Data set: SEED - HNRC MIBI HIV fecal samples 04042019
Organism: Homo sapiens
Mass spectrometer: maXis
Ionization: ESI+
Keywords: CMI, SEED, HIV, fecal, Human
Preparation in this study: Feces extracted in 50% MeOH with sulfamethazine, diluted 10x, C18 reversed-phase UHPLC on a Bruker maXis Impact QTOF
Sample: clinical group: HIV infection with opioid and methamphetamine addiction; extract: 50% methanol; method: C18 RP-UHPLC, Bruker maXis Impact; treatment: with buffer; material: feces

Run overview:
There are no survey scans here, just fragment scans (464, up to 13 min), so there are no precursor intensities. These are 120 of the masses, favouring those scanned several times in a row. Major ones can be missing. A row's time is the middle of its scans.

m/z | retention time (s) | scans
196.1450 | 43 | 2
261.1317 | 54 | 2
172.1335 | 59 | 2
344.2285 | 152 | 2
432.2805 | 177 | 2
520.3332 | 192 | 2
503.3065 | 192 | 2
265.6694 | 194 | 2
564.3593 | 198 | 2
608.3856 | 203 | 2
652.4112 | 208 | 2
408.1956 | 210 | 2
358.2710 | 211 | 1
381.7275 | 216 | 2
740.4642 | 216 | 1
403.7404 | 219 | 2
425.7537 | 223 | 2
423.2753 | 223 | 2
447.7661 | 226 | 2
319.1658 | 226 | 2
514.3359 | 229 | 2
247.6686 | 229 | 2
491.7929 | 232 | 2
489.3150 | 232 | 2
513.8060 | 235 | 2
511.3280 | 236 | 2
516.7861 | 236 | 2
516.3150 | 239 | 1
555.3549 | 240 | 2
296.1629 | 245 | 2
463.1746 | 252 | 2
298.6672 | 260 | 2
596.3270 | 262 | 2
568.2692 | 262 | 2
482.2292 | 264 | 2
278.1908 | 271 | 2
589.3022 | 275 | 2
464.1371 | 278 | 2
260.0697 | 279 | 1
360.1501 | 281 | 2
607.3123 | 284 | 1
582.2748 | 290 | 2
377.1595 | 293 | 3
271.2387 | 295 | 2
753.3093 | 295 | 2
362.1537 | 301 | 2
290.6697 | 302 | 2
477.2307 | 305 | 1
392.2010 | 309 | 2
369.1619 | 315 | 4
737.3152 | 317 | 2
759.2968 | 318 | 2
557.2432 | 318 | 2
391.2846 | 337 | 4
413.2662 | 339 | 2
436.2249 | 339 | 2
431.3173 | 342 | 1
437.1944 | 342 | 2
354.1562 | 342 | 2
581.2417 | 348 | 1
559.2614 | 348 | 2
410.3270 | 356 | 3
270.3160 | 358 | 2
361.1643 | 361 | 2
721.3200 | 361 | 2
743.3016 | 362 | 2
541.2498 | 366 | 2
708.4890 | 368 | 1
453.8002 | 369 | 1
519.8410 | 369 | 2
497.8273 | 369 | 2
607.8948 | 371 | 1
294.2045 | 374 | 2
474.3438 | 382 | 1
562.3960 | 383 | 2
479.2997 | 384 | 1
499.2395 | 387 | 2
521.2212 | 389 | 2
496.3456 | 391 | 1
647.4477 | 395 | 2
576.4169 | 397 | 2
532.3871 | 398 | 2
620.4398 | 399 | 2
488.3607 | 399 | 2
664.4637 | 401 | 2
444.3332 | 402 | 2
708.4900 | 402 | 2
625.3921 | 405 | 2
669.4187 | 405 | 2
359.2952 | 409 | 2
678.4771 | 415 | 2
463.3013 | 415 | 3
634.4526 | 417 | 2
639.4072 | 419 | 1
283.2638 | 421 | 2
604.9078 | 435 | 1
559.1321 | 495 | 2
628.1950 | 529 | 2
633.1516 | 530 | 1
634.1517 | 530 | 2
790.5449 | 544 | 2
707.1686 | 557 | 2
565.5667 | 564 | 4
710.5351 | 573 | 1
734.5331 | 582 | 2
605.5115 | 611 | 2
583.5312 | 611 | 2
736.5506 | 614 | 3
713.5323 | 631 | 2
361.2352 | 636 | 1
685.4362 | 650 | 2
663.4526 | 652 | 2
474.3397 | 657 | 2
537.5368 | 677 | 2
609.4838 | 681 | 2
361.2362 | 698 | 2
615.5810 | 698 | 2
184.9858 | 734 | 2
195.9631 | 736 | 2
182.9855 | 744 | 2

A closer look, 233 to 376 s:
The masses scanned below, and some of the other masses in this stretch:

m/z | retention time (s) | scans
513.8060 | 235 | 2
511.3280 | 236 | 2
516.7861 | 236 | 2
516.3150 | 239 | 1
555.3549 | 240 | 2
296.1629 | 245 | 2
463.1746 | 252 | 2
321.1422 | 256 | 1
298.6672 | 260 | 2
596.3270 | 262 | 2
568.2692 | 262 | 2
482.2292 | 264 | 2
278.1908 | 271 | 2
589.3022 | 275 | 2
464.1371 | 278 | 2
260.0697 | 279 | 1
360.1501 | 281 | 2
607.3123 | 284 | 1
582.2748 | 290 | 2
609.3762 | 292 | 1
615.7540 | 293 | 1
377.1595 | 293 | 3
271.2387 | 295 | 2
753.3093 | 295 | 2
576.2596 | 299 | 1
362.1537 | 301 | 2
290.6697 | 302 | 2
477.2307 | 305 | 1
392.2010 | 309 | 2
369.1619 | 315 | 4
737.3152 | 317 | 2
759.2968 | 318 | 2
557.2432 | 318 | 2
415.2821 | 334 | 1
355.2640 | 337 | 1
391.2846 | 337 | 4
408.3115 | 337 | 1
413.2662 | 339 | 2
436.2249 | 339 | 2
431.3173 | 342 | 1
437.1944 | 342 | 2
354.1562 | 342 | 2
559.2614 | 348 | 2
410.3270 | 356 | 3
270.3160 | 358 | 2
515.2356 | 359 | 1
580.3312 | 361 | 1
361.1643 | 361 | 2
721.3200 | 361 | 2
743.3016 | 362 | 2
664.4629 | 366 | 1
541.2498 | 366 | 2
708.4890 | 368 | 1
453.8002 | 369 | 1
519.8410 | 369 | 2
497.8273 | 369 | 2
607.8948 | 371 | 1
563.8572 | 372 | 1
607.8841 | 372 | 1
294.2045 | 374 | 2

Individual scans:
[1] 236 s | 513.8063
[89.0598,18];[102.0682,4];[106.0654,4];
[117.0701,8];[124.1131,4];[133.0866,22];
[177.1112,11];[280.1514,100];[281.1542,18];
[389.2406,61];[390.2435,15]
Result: Low-mass fragments fit 133.0866 C6H13O3+, 117.0701 C9H9+, 89.0598 C4H9O2+. Possible markers: 133.0866 (polyethylene glycol unit), 89.0598 (polyethylene glycol unit).

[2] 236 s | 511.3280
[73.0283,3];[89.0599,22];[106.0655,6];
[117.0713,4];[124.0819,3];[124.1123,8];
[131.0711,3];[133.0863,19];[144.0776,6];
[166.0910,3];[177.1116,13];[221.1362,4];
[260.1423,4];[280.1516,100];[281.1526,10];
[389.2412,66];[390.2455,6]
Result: Low-mass fragments fit 133.0863 C6H13O3+, 124.1123 C8H14N+, 106.0655 C7H8N+, 89.0599 C4H9O2+. Possible markers: 133.0863 (polyethylene glycol unit), 89.0599 (polyethylene glycol unit).

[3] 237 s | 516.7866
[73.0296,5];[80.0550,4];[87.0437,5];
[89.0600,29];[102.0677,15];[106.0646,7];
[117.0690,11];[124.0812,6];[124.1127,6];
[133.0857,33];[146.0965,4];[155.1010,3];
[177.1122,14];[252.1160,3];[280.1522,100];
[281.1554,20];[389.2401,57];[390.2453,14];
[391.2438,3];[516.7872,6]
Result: Low-mass fragments fit 124.1127 C8H14N+, 106.0646 C7H8N+, 89.0600 C4H9O2+. Possible markers: 89.0600 (polyethylene glycol unit).

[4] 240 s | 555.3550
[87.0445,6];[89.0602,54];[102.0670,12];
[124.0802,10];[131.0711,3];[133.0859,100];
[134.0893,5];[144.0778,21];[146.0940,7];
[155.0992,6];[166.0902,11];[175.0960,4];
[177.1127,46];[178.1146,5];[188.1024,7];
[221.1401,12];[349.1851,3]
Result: Low-mass fragments fit 133.0859 C6H13O3+, 89.0602 C4H9O2+, 87.0445 C4H7O2+. Possible markers: 133.0859 (polyethylene glycol unit), 89.0602 (polyethylene glycol unit).

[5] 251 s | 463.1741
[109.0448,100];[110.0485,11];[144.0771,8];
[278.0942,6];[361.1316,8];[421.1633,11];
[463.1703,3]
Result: Likely CC(=O)NNC(=O)C(=O)NC(C)(C)c1nc(C(=O)NCc2ccc(F)cc2)c(O)c(=O)n1C (C20H23FN6O6, [M+H]+). Estimated probability 0.76.
Peaks:
- m/z 109.0448 C7H6F+ fluorobenzyl
- m/z 144.0771 C5H10N3O2+
- m/z 278.0942 C13H13FN3O3+
- m/z 361.1316 C17H18FN4O4+
- m/z 421.1633 C18H22FN6O5+
- m/z 463.1703 C20H24FN6O6+ (precursor)
Possible structures for C20H23FN6O6 [M+H]+ (probability):
- 0.76 CC(=O)NNC(=O)C(=O)NC(C)(C)c1nc(C(=O)NCc2ccc(F)cc2)c(O)c(=O)n1C
- 0.24 not listed

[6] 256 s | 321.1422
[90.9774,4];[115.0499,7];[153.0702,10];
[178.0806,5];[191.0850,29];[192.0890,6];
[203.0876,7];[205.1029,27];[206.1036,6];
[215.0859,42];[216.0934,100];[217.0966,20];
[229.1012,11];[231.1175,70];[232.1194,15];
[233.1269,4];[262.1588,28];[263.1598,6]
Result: Formula candidates: C20H21N2S+, score 0.71. Assuming C20H21N2S+: assigned ions: 262.1588 C19H20N+, 231.1175 C18H15+, 229.1012 C18H13+, 215.0859 C17H11+, 191.0850 C15H11+, 153.0702 C12H9+.

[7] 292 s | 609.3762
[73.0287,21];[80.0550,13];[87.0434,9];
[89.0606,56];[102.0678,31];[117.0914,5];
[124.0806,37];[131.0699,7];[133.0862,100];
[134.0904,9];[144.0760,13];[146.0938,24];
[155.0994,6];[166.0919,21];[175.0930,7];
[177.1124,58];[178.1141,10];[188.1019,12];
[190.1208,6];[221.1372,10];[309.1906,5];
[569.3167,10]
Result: Low-mass fragments fit 133.0862 C6H13O3+, 117.0914 C6H13O2+, 73.0287 C3H5O2+. Possible markers: 133.0862 (polyethylene glycol unit).

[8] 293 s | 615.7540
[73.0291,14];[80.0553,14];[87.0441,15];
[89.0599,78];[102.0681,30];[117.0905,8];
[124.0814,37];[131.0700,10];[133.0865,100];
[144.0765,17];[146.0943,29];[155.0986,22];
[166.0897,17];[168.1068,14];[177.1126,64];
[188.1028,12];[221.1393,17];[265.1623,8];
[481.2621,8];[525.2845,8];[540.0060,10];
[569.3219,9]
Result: Low-mass fragments fit 144.0765 C5H10N3O2+, 133.0865 C6H13O3+, 89.0599 C4H9O2+, 87.0441 C4H7O2+, 73.0291 C3H5O2+. Possible markers: 133.0865 (polyethylene glycol unit), 89.0599 (polyethylene glycol unit).

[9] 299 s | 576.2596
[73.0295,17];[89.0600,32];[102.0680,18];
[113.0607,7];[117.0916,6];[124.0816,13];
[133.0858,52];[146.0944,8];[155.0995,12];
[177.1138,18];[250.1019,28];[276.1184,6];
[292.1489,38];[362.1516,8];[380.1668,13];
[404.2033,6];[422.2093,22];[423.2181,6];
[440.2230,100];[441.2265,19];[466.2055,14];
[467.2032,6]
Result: [M+H]+ of C33H35FN2O6; best candidate, uncertain: para-Hydroxyatorvastatin, CC(C)c1c(C(=O)Nc2ccc(O)cc2)c(-c2ccccc2)c(-c2ccc(F)cc2)n1CCC(O)CC(O)CC(=O)O. Estimated probability 0.69. Likely class: Pyrroles. What was isolated is the M+1 isotope of that ion.

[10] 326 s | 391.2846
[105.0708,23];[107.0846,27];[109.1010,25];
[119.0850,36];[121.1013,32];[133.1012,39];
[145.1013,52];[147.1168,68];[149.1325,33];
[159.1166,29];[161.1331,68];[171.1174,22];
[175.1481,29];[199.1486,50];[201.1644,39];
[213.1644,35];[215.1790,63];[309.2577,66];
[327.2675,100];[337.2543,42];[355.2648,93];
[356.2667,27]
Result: [M+H]+ of 12-Ketolithocholic acid (C24H38O4); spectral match. CC(CCC(=O)O)C1CCC2C3CCC4CC(O)CCC4(C)C3CC(=O)C12C. Compound class: Lipids and lipid-like molecules > Steroids and steroid derivatives.
Peaks:
- m/z 105.0708 C8H9+
- m/z 109.1010 C8H13+
- m/z 119.0850 C9H11+
- m/z 121.1013 C9H13+
- m/z 133.1012 C10H13+
- m/z 145.1013 C11H13+
- m/z 147.1168 C11H15+
- m/z 149.1325 C11H17+
- m/z 159.1166 C12H15+
- m/z 161.1331 C12H17+
- m/z 171.1174 C13H15+
- m/z 175.1481 C13H19+
- m/z 199.1486 C15H19+
- m/z 201.1644 C15H21+
- m/z 213.1644 C16H21+
- m/z 215.1790 C16H23+
- m/z 309.2577 C23H33+
- m/z 327.2675 C23H35O+
- m/z 337.2543 C24H33O+
- m/z 355.2648 C24H35O2+

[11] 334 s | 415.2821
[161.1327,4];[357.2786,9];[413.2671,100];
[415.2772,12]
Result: The ion is C24H40NaO4+.

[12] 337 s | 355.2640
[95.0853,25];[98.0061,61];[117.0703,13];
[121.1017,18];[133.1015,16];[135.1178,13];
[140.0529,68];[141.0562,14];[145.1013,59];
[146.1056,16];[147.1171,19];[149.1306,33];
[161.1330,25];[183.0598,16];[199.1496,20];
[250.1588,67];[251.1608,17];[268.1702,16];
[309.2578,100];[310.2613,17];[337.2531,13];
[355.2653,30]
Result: Appears at about the same time as scan 10, and the two masses fit one molecule, C24H38O4, as [M+H]+ there and [M+H-2H2O]+ here. The ion is then C24H35O2+.

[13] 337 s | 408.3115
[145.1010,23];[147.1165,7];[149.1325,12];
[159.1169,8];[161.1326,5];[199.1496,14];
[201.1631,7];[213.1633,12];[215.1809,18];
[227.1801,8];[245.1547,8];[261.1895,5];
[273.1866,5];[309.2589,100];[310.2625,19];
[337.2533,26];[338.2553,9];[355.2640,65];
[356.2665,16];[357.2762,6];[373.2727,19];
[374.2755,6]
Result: Elutes with scan 10, and together they fit one molecule, C24H38O4, as [M+H]+ there and [M+NH4]+ here. [M+NH4]+ of C24H38O4; best candidate, uncertain: 12-Ketolithocholic acid, CC(CCC(=O)O)C1CCC2C3CCC4CC(O)CCC4(C)C3CC(=O)C12C. Estimated probability 0.57. Likely class: Steroids and steroid derivatives.
Peaks:
- m/z 145.1010 C11H13+
- m/z 147.1165 C11H15+
- m/z 149.1325 C11H17+
- m/z 159.1169 C12H15+
- m/z 161.1326 C12H17+
- m/z 201.1631 C15H21+
- m/z 213.1633 C16H21+
- m/z 309.2589 C23H33+
- m/z 337.2533 C24H33O+
- m/z 355.2640 C24H35O2+
- m/z 373.2727 C24H37O3+
Possible structures for C24H38O4 [M+NH4]+ (probability):
- 0.57 12-Ketolithocholic acid, CC(CCC(=O)O)C1CCC2C3CCC4CC(O)CCC4(C)C3CC(=O)C12C
- 0.07 7beta-Hydroxy-12-oxo-5beta-cholan-24-oic Acid, CC(CCC(=O)O)C1CCC2C3C(O)CC4CCCCC4(C)C3CC(=O)C12C
- 0.06 3a,7k-chenodeoxy-cholic-acid, CC(CCC(=O)O)C1CCC2C3C(=O)CC4CC(O)CCC4(C)C3CCC12C
- 0.30 not listed

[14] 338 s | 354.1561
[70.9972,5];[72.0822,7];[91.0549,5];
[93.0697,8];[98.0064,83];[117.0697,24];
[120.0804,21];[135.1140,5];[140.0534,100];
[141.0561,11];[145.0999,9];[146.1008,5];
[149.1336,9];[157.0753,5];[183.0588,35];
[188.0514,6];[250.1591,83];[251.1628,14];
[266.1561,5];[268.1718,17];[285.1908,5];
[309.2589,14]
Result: Low-mass fragments fit 120.0804 C8H10N+, 117.0697 C9H9+, 93.0697 C7H9+, 91.0549 C7H7+. Possible markers: 120.0804 (phenylalanine immonium).

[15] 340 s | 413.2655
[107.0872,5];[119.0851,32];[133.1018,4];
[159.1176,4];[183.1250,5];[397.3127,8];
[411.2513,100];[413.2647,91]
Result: This mass peaks at the same time as that of scan 10, and together they fit one molecule, C24H38O4, as [M+H]+ there and [M+Na]+ here. The ion is then C24H38NaO4+.

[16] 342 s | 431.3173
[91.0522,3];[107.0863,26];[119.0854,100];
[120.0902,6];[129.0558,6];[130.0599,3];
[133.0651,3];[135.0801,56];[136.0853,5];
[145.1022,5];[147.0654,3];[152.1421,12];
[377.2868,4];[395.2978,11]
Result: Ion C27H43O4+, likely [M+H]+ of C27H42O4; structure open. Estimated probability 0.82.
Peaks:
- m/z 107.0863 C8H11+
- m/z 119.0854 C9H11+
- m/z 129.0558 C6H9O3+
- m/z 135.0801 C9H11O+
- m/z 145.1022 C11H13+

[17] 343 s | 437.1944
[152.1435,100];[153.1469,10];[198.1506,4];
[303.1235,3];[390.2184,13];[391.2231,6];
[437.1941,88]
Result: Tentative composition C24H30NaO6+. A better scan would help confirm this. Some main peaks are unassigned, so the spectrum may be mixed.

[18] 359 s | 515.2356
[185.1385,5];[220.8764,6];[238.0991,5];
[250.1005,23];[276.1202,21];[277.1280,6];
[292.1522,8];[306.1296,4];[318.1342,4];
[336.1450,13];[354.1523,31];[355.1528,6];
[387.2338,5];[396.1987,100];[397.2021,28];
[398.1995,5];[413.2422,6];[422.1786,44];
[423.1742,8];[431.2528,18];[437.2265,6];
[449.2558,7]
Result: [M+H]+ of C31H31FN2O4; best candidate, uncertain: CC(C)c1c(C(=O)Nc2ccccc2)c(-c2ccccc2)c(-c2ccc(F)cc2)n1CCC(O)CC(=O)O. Estimated probability 0.69. Likely class: Pyrroles.
Peaks:
- m/z 250.1005 C14H15FO3+•
- m/z 306.1296 C20H17FNO+
- m/z 354.1523 C24H19FN2+•
- m/z 387.2338 C27H31O2+
- m/z 396.1987 C24H27FNO3+
Possible structures for C31H31FN2O4 [M+H]+ (probability):
- 0.69 CC(C)c1c(C(=O)Nc2ccccc2)c(-c2ccccc2)c(-c2ccc(F)cc2)n1CCC(O)CC(=O)O
- 0.31 not listed

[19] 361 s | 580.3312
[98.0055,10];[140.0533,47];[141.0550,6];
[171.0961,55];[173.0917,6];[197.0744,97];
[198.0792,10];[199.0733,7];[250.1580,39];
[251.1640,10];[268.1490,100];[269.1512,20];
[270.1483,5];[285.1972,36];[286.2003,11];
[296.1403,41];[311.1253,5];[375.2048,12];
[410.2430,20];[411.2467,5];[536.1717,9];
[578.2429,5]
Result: [M+H]+ of C32H45N5O3S; a weak lead is CC(C)c1nc(CN(C)C(=O)NC(C(=O)NC(Cc2ccccc2)CC(O)C(N)Cc2ccccc2)C(C)C)cs1 or something close to it. Estimated probability 0.52. Likely class: Carboxylic acids and derivatives.
Peaks:
- m/z 98.0055 C4H4NS+
- m/z 140.0533 C7H10NS+
- m/z 171.0961 C8H15N2S+
- m/z 173.0917 C7H13N2O3+
- m/z 197.0744 C9H13N2OS+
- m/z 250.1580 C10H24N3O2S+
- m/z 268.1490 C13H22N3OS+
- m/z 270.1483 C17H20NO2+
- m/z 285.1972 C18H25N2O+
- m/z 296.1403 C17H18N3O2+
- m/z 375.2048 C22H25N5O+•
- m/z 410.2430 C24H32N3O3+
Possible structures for C32H45N5O3S [M+H]+ (probability):
- 0.46 CC(C)c1nc(CN(C)C(=O)NC(C(=O)NC(Cc2ccccc2)CC(O)C(N)Cc2ccccc2)C(C)C)cs1
- 0.54 not listed

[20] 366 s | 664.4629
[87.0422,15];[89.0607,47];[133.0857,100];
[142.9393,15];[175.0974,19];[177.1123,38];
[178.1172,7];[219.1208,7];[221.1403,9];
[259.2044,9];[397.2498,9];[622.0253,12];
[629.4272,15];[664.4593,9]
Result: Tentative composition C34H66NO11+. A better scan would help confirm this. Estimated probability 0.76.
Peaks:
- m/z 89.0607 C4H9O2+
- m/z 133.0857 C6H13O3+
- m/z 175.0974 C8H15O4+
- m/z 177.1123 C8H17O4+
- m/z 629.4272 C34H61O10+
- m/z 664.4593 C34H66NO11+ (precursor)
Possible structures for C34H62O11 [M+NH4]+ (probability):
- 0.11 Oxtoxynol-10, CC(C)(C)CC(C)(C)c1ccc(OCCOCCOCCOCCOCCOCCOCCOCCOCCOCCO)cc1
- 0.04 CC(C)(C)c1ccc(OCCOCCOCCOCCOCCOCCOCCOCCOCCOCCO)c(C(C)(C)C)c1
- 0.03 CCCCCCCCc1ccc(OCCOCCOCCOCCOCCOCCOCCOCCOCCOCCO)cc1
- 0.82 not listed

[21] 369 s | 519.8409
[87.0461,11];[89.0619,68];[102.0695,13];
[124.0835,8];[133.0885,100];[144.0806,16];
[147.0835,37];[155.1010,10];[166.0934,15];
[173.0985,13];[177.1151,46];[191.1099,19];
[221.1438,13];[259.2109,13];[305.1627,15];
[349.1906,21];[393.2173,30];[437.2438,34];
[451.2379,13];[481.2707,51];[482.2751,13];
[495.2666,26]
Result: Low-mass fragments fit 144.0806 C10H10N+.

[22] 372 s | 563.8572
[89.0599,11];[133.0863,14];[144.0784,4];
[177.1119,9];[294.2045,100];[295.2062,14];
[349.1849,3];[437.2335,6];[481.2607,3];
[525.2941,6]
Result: Low-mass fragments fit 133.0863 C6H13O3+, 89.0599 C4H9O2+.

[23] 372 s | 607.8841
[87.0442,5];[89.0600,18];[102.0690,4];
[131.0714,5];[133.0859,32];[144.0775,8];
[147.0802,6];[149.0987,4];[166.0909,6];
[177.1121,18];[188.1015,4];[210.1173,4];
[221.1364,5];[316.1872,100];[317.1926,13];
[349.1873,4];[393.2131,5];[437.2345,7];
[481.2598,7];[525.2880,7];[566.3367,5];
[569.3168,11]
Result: Low-mass fragments fit 133.0859 C6H13O3+, 89.0600 C4H9O2+, 87.0442 C4H7O2+. Possible markers: 133.0859 (polyethylene glycol unit), 89.0600 (polyethylene glycol unit).

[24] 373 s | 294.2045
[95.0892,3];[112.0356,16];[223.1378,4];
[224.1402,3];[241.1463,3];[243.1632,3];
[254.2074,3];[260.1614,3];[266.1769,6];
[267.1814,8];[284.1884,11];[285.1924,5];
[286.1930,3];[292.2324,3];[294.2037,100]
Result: The ion is C15H29NNaO3+.

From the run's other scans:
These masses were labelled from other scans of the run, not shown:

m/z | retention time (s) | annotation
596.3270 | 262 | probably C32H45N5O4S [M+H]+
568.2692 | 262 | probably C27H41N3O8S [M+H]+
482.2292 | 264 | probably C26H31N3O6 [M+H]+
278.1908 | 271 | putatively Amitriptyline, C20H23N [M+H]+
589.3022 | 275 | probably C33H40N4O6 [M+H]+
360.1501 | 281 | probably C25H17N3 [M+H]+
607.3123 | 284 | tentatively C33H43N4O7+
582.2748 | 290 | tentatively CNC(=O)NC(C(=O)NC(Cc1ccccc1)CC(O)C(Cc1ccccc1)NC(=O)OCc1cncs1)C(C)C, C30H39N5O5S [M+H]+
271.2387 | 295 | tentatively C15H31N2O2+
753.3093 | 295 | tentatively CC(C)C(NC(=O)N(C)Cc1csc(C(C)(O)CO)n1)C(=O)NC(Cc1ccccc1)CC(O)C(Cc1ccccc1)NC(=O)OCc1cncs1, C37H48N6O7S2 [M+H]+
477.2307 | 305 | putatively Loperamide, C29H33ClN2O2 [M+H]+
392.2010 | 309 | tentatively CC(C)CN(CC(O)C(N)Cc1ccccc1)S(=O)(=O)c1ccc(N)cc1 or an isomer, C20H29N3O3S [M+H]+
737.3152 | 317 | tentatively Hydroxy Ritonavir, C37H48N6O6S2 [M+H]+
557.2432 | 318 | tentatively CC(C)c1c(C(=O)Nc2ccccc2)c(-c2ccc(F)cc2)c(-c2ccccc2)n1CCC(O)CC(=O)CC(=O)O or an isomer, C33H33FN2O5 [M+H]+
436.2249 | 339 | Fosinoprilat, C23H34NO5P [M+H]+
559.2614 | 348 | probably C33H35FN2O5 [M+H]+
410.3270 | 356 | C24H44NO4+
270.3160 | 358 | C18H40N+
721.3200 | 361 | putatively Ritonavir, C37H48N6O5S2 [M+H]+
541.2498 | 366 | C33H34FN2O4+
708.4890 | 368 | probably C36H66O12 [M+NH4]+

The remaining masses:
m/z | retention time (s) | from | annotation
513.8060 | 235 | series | likely a PEG-type polymer or detergent, one of a series with steps of C2H4O
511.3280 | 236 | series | likely a PEG-type polymer or detergent, one of a series with steps of C2H4O
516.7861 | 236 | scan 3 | unknown
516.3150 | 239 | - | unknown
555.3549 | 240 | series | likely a PEG-type polymer or detergent, one of a series with steps of C2H4O
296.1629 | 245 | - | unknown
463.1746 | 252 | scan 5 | likely CC(=O)NNC(=O)C(=O)NC(C)(C)c1nc(C(=O)NCc2ccc(F)cc2)c(O)c(=O)n1C, C20H23FN6O6 [M+H]+
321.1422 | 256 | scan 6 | unknown
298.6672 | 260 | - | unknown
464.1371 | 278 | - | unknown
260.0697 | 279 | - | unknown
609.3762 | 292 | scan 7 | unknown
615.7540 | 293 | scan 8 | unknown
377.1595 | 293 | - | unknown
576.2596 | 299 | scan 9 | perhaps an isotope peak of C33H36FN2O6+
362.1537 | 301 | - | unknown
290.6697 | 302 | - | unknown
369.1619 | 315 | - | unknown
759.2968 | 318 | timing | probably [M+Na]+ of the molecule that gives 737.3152 (tentatively Hydroxy Ritonavir)
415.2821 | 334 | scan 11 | probably C24H40NaO4+
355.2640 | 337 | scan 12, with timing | probably [M+H-2H2O]+ of the molecule that gives 391.2846 (putatively 12-Ketolithocholic acid)
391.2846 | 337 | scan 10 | putatively 12-Ketolithocholic acid, C24H38O4 [M+H]+
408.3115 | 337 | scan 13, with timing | probably [M+NH4]+ of the molecule that gives 391.2846 (putatively 12-Ketolithocholic acid)
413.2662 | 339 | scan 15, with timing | probably [M+Na]+ of the molecule that gives 391.2846 (putatively 12-Ketolithocholic acid)
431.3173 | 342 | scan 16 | probably C27H42O4 [M+H]+
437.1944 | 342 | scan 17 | tentatively C24H30NaO6+ (the spectrum may be mixed)
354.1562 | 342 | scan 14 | unknown
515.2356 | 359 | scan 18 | tentatively CC(C)c1c(C(=O)Nc2ccccc2)c(-c2ccccc2)c(-c2ccc(F)cc2)n1CCC(O)CC(=O)O, C31H31FN2O4 [M+H]+
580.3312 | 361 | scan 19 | tentatively CC(C)c1nc(CN(C)C(=O)NC(C(=O)NC(Cc2ccccc2)CC(O)C(N)Cc2ccccc2)C(C)C)cs1 or an isomer, C32H45N5O3S [M+H]+
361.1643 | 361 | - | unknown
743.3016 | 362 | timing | probably [M+Na]+ of the molecule that gives 721.3200 (putatively Ritonavir)
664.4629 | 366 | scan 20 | tentatively C34H66NO11+
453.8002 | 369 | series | likely a PEG-type polymer or detergent, one of a series with steps of C2H4O
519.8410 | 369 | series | likely a PEG-type polymer or detergent, one of a series with steps of C2H4O
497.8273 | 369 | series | likely a PEG-type polymer or detergent, one of a series with steps of C2H4O
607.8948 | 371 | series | likely a PEG-type polymer or detergent, one of a series with steps of C2H4O
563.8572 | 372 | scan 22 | unknown
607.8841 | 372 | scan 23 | unknown
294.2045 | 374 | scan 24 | probably C15H29NNaO3+

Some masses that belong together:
- At 317 s, 2 masses probably come from one molecule, tentatively Hydroxy Ritonavir (C37H48N6O6S2): 737.3152 [M+H]+ and 759.2968 [M+Na]+.
- At 337 s, 4 masses probably come from one molecule, putatively 12-Ketolithocholic acid (C24H38O4): 391.2846 [M+H]+, 413.2662 [M+Na]+, 408.3115 [M+NH4]+ and 355.2640 [M+H-2H2O]+.
- At 361 s, 2 masses probably come from one molecule, putatively Ritonavir (C37H48N6O5S2): 721.3200 [M+H]+ and 743.3016 [M+Na]+.